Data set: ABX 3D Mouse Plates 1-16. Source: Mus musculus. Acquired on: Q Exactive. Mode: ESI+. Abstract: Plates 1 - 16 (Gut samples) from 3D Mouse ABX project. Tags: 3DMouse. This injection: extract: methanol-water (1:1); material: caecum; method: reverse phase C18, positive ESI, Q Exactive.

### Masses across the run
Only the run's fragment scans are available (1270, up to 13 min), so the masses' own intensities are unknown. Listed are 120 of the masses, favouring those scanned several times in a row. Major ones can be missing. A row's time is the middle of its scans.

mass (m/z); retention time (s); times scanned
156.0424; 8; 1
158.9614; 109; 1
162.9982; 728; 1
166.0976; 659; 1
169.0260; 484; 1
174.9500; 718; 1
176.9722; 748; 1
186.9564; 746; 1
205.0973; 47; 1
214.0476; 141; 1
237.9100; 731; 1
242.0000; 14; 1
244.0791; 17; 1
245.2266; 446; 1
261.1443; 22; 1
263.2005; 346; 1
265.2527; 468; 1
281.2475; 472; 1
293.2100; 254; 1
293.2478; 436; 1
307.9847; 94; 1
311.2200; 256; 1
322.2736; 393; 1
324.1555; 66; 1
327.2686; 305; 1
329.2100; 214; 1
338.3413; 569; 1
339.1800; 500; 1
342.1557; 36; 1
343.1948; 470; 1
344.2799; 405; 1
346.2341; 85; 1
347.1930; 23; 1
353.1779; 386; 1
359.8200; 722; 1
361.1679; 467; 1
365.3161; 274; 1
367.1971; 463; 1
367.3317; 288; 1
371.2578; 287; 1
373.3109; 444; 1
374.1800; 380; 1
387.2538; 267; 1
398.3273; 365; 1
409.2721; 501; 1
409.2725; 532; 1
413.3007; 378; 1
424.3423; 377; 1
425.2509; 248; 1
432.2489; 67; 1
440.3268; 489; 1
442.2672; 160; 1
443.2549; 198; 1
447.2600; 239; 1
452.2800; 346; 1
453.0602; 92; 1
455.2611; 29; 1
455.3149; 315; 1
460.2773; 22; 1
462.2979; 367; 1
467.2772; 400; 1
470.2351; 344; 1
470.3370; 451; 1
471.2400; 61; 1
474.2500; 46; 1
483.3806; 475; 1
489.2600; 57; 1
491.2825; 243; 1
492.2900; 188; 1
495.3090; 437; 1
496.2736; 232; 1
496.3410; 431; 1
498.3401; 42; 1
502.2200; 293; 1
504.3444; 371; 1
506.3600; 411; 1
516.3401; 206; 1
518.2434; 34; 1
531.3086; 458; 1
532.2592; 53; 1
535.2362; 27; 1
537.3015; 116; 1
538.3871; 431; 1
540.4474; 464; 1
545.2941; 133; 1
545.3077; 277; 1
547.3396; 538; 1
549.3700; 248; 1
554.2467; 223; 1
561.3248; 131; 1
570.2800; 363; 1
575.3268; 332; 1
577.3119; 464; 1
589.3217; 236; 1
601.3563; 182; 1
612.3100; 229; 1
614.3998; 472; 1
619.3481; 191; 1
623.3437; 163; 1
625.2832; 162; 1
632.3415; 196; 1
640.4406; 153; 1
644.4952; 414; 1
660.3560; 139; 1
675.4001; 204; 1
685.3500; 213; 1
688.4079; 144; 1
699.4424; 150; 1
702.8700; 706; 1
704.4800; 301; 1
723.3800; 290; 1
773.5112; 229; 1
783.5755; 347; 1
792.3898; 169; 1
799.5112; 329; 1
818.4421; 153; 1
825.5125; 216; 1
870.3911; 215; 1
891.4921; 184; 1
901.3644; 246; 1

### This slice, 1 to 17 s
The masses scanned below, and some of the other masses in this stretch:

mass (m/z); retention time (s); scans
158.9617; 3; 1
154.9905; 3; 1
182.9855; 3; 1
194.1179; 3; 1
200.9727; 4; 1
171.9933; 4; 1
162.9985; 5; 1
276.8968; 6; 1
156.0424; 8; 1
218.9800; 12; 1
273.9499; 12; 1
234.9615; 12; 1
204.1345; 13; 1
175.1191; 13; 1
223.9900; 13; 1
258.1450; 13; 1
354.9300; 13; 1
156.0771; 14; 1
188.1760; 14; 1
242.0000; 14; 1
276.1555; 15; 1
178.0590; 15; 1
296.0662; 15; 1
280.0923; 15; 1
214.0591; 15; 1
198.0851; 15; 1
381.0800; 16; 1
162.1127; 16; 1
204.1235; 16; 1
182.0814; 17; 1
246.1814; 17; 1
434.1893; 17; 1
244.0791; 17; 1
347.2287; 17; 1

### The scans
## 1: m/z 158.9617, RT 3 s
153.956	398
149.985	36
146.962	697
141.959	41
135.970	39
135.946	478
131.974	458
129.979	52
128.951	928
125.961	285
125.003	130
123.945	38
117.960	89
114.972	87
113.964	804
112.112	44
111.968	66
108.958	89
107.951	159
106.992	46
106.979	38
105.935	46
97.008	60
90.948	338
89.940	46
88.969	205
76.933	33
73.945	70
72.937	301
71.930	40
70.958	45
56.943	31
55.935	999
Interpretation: Reads as salt cluster ion.

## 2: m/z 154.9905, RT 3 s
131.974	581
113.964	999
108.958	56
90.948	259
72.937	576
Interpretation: Reads as inorganic or metal-containing ion.

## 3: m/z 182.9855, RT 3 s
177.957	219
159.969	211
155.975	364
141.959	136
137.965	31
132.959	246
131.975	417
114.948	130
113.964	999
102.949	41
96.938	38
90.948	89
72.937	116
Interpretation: Reads as inorganic or metal-containing ion.

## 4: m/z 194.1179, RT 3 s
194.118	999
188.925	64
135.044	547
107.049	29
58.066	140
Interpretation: Tentatively (4-carboxyphenyl)methyl-trimethylazanium, C[N+](C)(C)Cc1ccc(C(=O)O)cc1 (C11H16NO2, [M]+).
Peak assignments:
- 194.118 precursor
- 135.044 C8H7O2+
- 107.049 C7H7O+
- 58.066 C3H8N+
Candidates for C11H16NO2 [M]+, with the chance of each:
- (4-carboxyphenyl)methyl-trimethylazanium, C[N+](C)(C)Cc1ccc(C(=O)O)cc1 (0.57)
- (3-carboxyphenyl)methyl-trimethylazanium, C[N+](C)(C)Cc1cccc(C(=O)O)c1 (0.06)
- none of these (0.37)

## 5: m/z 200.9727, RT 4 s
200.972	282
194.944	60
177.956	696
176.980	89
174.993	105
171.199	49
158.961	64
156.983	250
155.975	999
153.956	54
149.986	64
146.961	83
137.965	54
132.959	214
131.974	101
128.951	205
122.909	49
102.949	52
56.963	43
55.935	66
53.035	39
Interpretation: Reads as inorganic or metal-containing ion.

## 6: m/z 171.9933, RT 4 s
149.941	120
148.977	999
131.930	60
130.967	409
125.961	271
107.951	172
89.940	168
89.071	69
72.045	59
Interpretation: Reads as inorganic or metal-containing ion.

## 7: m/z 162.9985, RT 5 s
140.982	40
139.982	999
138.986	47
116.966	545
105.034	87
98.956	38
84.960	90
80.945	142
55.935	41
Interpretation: Reads as inorganic or metal-containing ion.

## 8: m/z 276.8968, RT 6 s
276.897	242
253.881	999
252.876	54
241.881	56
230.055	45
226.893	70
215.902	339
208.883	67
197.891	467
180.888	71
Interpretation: Reads as inorganic or metal-containing ion.

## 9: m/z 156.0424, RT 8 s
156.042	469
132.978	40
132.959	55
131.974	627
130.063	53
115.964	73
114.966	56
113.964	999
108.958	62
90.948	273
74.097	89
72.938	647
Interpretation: Reads as inorganic or metal-containing ion. This scan alone may not settle the call.

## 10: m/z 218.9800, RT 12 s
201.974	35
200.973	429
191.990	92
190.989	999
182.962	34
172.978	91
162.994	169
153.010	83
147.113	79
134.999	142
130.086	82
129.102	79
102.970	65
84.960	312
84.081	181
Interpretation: Reads as inorganic or metal-containing ion. This scan alone may not settle the call.

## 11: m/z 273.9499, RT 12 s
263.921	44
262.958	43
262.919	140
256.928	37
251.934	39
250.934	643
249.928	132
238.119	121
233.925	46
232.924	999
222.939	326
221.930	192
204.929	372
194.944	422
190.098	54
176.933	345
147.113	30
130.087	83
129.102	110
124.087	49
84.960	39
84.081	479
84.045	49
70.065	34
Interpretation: Reads as inorganic or metal-containing ion.

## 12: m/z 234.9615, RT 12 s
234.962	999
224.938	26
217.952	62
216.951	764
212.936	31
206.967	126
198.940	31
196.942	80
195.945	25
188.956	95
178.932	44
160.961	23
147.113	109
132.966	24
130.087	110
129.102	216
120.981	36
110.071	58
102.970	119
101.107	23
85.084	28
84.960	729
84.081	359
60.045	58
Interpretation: Reads as inorganic or metal-containing ion. This scan alone may not settle the call.

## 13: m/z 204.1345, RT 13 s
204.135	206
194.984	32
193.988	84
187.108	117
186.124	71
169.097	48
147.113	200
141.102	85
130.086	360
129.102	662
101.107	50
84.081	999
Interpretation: Tentatively GK dipeptide, NCCCCC(NC(=O)CN)C(=O)O or a related isomer (C8H17N3O3, [M+H]+). Likely class: Carboxylic acids and derivatives.
Peak assignments:
- 204.135 precursor
- 187.108 C8H15N2O3+
- 186.124 C8H16N3O2+
- 169.097 C8H13N2O2+
- 147.113 C6H15N2O2+
- 141.102 C7H13N2O+
- 130.086 C6H12NO2+
- 129.102 C6H13N2O+
- 101.107 C5H13N2+
- 84.081 C5H10N+

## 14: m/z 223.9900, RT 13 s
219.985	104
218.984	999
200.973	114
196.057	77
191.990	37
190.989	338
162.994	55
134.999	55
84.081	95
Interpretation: Reads as metal adduct ion.

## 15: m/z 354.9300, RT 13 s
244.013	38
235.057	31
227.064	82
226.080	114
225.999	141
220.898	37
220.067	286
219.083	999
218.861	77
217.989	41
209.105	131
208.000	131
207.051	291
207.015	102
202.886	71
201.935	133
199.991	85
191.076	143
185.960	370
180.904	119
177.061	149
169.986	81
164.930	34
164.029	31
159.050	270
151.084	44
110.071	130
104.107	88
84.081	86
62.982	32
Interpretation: Small ions: 110.071 C5H8N3+, 104.107 C5H14NO+, 84.081 C5H10N+. No formula scored well. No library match.

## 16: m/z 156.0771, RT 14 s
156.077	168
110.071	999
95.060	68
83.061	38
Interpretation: C6H9N3O2, seen as [M+H]+; assigned to histidine, NC(Cc1c[nH]cn1)C(=O)O. Likely class: Carboxylic acids and derivatives.
Peak assignments:
- 156.077 precursor
- 110.071 C5H8N3+ histidine immonium
- 95.060 C5H7N2+
Candidates for C6H9N3O2 [M+H]+, with the chance of each:
- histidine, NC(Cc1c[nH]cn1)C(=O)O (0.91)
- none of these (0.09)

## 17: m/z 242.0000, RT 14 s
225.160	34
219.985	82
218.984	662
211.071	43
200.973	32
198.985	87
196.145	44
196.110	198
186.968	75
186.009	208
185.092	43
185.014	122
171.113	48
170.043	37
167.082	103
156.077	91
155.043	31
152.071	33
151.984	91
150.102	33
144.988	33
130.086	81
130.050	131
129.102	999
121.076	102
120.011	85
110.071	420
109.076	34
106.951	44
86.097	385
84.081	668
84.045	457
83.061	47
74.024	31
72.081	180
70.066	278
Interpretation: Reads as inorganic or metal-containing ion. This scan alone may not settle the call.

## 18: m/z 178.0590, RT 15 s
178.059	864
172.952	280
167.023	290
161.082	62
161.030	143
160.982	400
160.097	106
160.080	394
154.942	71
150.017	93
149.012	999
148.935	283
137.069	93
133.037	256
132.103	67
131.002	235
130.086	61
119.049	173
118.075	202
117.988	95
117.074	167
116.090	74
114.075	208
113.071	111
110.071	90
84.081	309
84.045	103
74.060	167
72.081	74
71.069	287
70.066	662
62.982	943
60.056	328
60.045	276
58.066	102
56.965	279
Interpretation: Comes out with scan 16, and the two masses fit one molecule, C6H9N3O2, as [M+H]+ there and [M+Na]+ here. So this ion is probably C6H9N3NaO2+.

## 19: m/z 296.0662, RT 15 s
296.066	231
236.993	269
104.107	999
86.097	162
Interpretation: Likely Glycero-3-phosphocholine, C[N+](C)(C)CCOP(=O)([O-])OCC(O)CO (C8H20NO6P, [M+K]+). Likely class: Glycerophospholipids.
Peak assignments:
- 296.066 precursor
- 236.993 C5H11KO6P+ (*CCOP(=O)([O-])OCC(O)CO)
- 104.107 C5H14NO+ choline
- 86.097 C5H12N+
Candidates for C8H20NO6P [M+K]+, with the chance of each:
- Glycero-3-phosphocholine, C[N+](C)(C)CCOP(=O)([O-])OCC(O)CO (0.87)
- none of these (0.13)

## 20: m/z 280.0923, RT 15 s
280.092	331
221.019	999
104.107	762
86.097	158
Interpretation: Elutes with scan 19, and the two masses fit one molecule, C8H20NO6P, as [M+K]+ there and [M+Na]+ here. C8H20NO6P, seen as [M+Na]+; assigned to Glycero-3-phosphocholine, C[N+](C)(C)CCOP(=O)([O-])OCC(O)CO. Likely class: Glycerophospholipids.
Peak assignments:
- 280.092 precursor
- 221.019 C5H11NaO6P+ (*CCOP(=O)([O-])OCC(O)CO)
- 104.107 C5H14NO+ choline
- 86.097 C5H12N+
Candidates for C8H20NO6P [M+Na]+, with the chance of each:
- Glycero-3-phosphocholine, C[N+](C)(C)CCOP(=O)([O-])OCC(O)CO (0.98)
- none of these (0.02)

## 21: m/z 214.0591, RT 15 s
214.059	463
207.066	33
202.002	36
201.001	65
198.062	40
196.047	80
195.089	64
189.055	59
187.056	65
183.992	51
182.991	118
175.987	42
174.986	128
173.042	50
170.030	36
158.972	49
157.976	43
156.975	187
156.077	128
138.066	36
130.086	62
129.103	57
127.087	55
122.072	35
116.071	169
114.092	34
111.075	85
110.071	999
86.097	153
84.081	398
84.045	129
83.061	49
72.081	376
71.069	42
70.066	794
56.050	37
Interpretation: Tentatively Citrulline, NC(=O)NCCCC(N)C(=O)O (C6H13N3O3, [M+K]+).
Peak assignments:
- 214.059 precursor
- 156.077 C6H10N3O2+
- 130.086 C6H12NO2+
- 129.103 C6H13N2O+
- 127.087 C6H11N2O+
- 116.071 C5H10NO2+
- 110.071 C5H8N3+
- 86.097 C5H12N+
- 84.081 C5H10N+
- 84.045 C4H6NO+
- 83.061 C4H7N2+
- 72.081 C4H10N+
- 70.066 C4H8N+
Candidates for C6H13N3O3 [M+K]+, with the chance of each:
- Citrulline, NC(=O)NCCCC(N)C(=O)O (0.64)
- none of these (0.36)

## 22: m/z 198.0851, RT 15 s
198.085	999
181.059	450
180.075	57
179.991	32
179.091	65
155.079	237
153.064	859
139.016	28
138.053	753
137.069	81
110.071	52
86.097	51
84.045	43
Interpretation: Appears at about the same time as scan 21, and the two masses fit one molecule, C6H13N3O3, as [M+K]+ there and [M+Na]+ here. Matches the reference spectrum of Citrulline. Formula C6H13N3O3, ion [M+Na]+, structure NC(=O)NCCCC(N)C(=O)O. Regioisomers cannot be ruled out by MS2. Compound class: Organic acids and derivatives > Carboxylic acids and derivatives.
Peak assignments:
- 198.085 precursor
- 181.059 C6H10N2NaO3+
- 180.075 C6H11N3NaO2+
- 155.079 C5H12N2NaO2+
- 153.064 C5H10N2NaO2+
- 138.053 C5H9NNaO2+
- 137.069 C5H10N2NaO+

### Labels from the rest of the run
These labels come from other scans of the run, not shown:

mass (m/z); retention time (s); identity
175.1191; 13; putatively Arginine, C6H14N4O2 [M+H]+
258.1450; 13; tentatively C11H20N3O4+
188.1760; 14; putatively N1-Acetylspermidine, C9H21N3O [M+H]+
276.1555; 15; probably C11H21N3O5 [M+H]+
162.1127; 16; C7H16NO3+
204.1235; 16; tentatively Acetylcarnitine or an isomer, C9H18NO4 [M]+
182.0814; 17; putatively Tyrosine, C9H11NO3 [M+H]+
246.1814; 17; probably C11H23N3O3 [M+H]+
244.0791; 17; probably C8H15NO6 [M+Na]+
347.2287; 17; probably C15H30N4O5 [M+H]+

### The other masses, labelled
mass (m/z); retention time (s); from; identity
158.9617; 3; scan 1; probably a salt cluster ion
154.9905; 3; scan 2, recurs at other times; probably an inorganic or metal-containing ion (perhaps background, or a peak's tail)
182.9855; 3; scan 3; probably an inorganic or metal-containing ion
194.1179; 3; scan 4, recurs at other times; tentatively (4-carboxyphenyl)methyl-trimethylazanium, C11H16NO2 [M]+, usually a lab contaminant (perhaps background, or a peak's tail)
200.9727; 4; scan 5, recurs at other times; probably an inorganic or metal-containing ion (perhaps background, or a peak's tail)
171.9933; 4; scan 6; probably an inorganic or metal-containing ion
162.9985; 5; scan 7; probably an inorganic or metal-containing ion
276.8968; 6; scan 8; probably an inorganic or metal-containing ion
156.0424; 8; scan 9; probably an inorganic or metal-containing ion
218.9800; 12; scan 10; probably an inorganic or metal-containing ion
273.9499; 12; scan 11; probably an inorganic or metal-containing ion
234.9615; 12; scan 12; probably an inorganic or metal-containing ion
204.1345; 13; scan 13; tentatively GK dipeptide or an isomer, C8H17N3O3 [M+H]+
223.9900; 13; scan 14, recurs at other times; probably a metal adduct ion (perhaps background, or a peak's tail)
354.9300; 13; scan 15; unassigned
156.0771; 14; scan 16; histidine, C6H9N3O2 [M+H]+
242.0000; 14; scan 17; probably an inorganic or metal-containing ion
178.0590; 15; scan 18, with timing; probably [M+Na]+ of the molecule that gives 156.0771 (histidine)
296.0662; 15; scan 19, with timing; probably [M+K]+ of the molecule that gives 280.0923 (Glycero-3-phosphocholine)
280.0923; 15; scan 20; Glycero-3-phosphocholine, C8H20NO6P [M+Na]+
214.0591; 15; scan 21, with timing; probably [M+K]+ of the molecule that gives 198.0851 (putatively Citrulline)
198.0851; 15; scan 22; putatively Citrulline, C6H13N3O3 [M+Na]+
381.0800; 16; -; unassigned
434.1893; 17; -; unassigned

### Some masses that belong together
- At 14 s, 2 masses probably come from one molecule, histidine (C6H9N3O2): 156.0771 [M+H]+ and 178.0590 [M+Na]+.
- At 15 s, 2 masses probably come from one molecule, Glycero-3-phosphocholine (C8H20NO6P): 280.0923 [M+Na]+ and 296.0662 [M+K]+.
- At 15 s, 2 masses probably come from one molecule, putatively Citrulline (C6H13N3O3): 198.0851 [M+Na]+ and 214.0591 [M+K]+.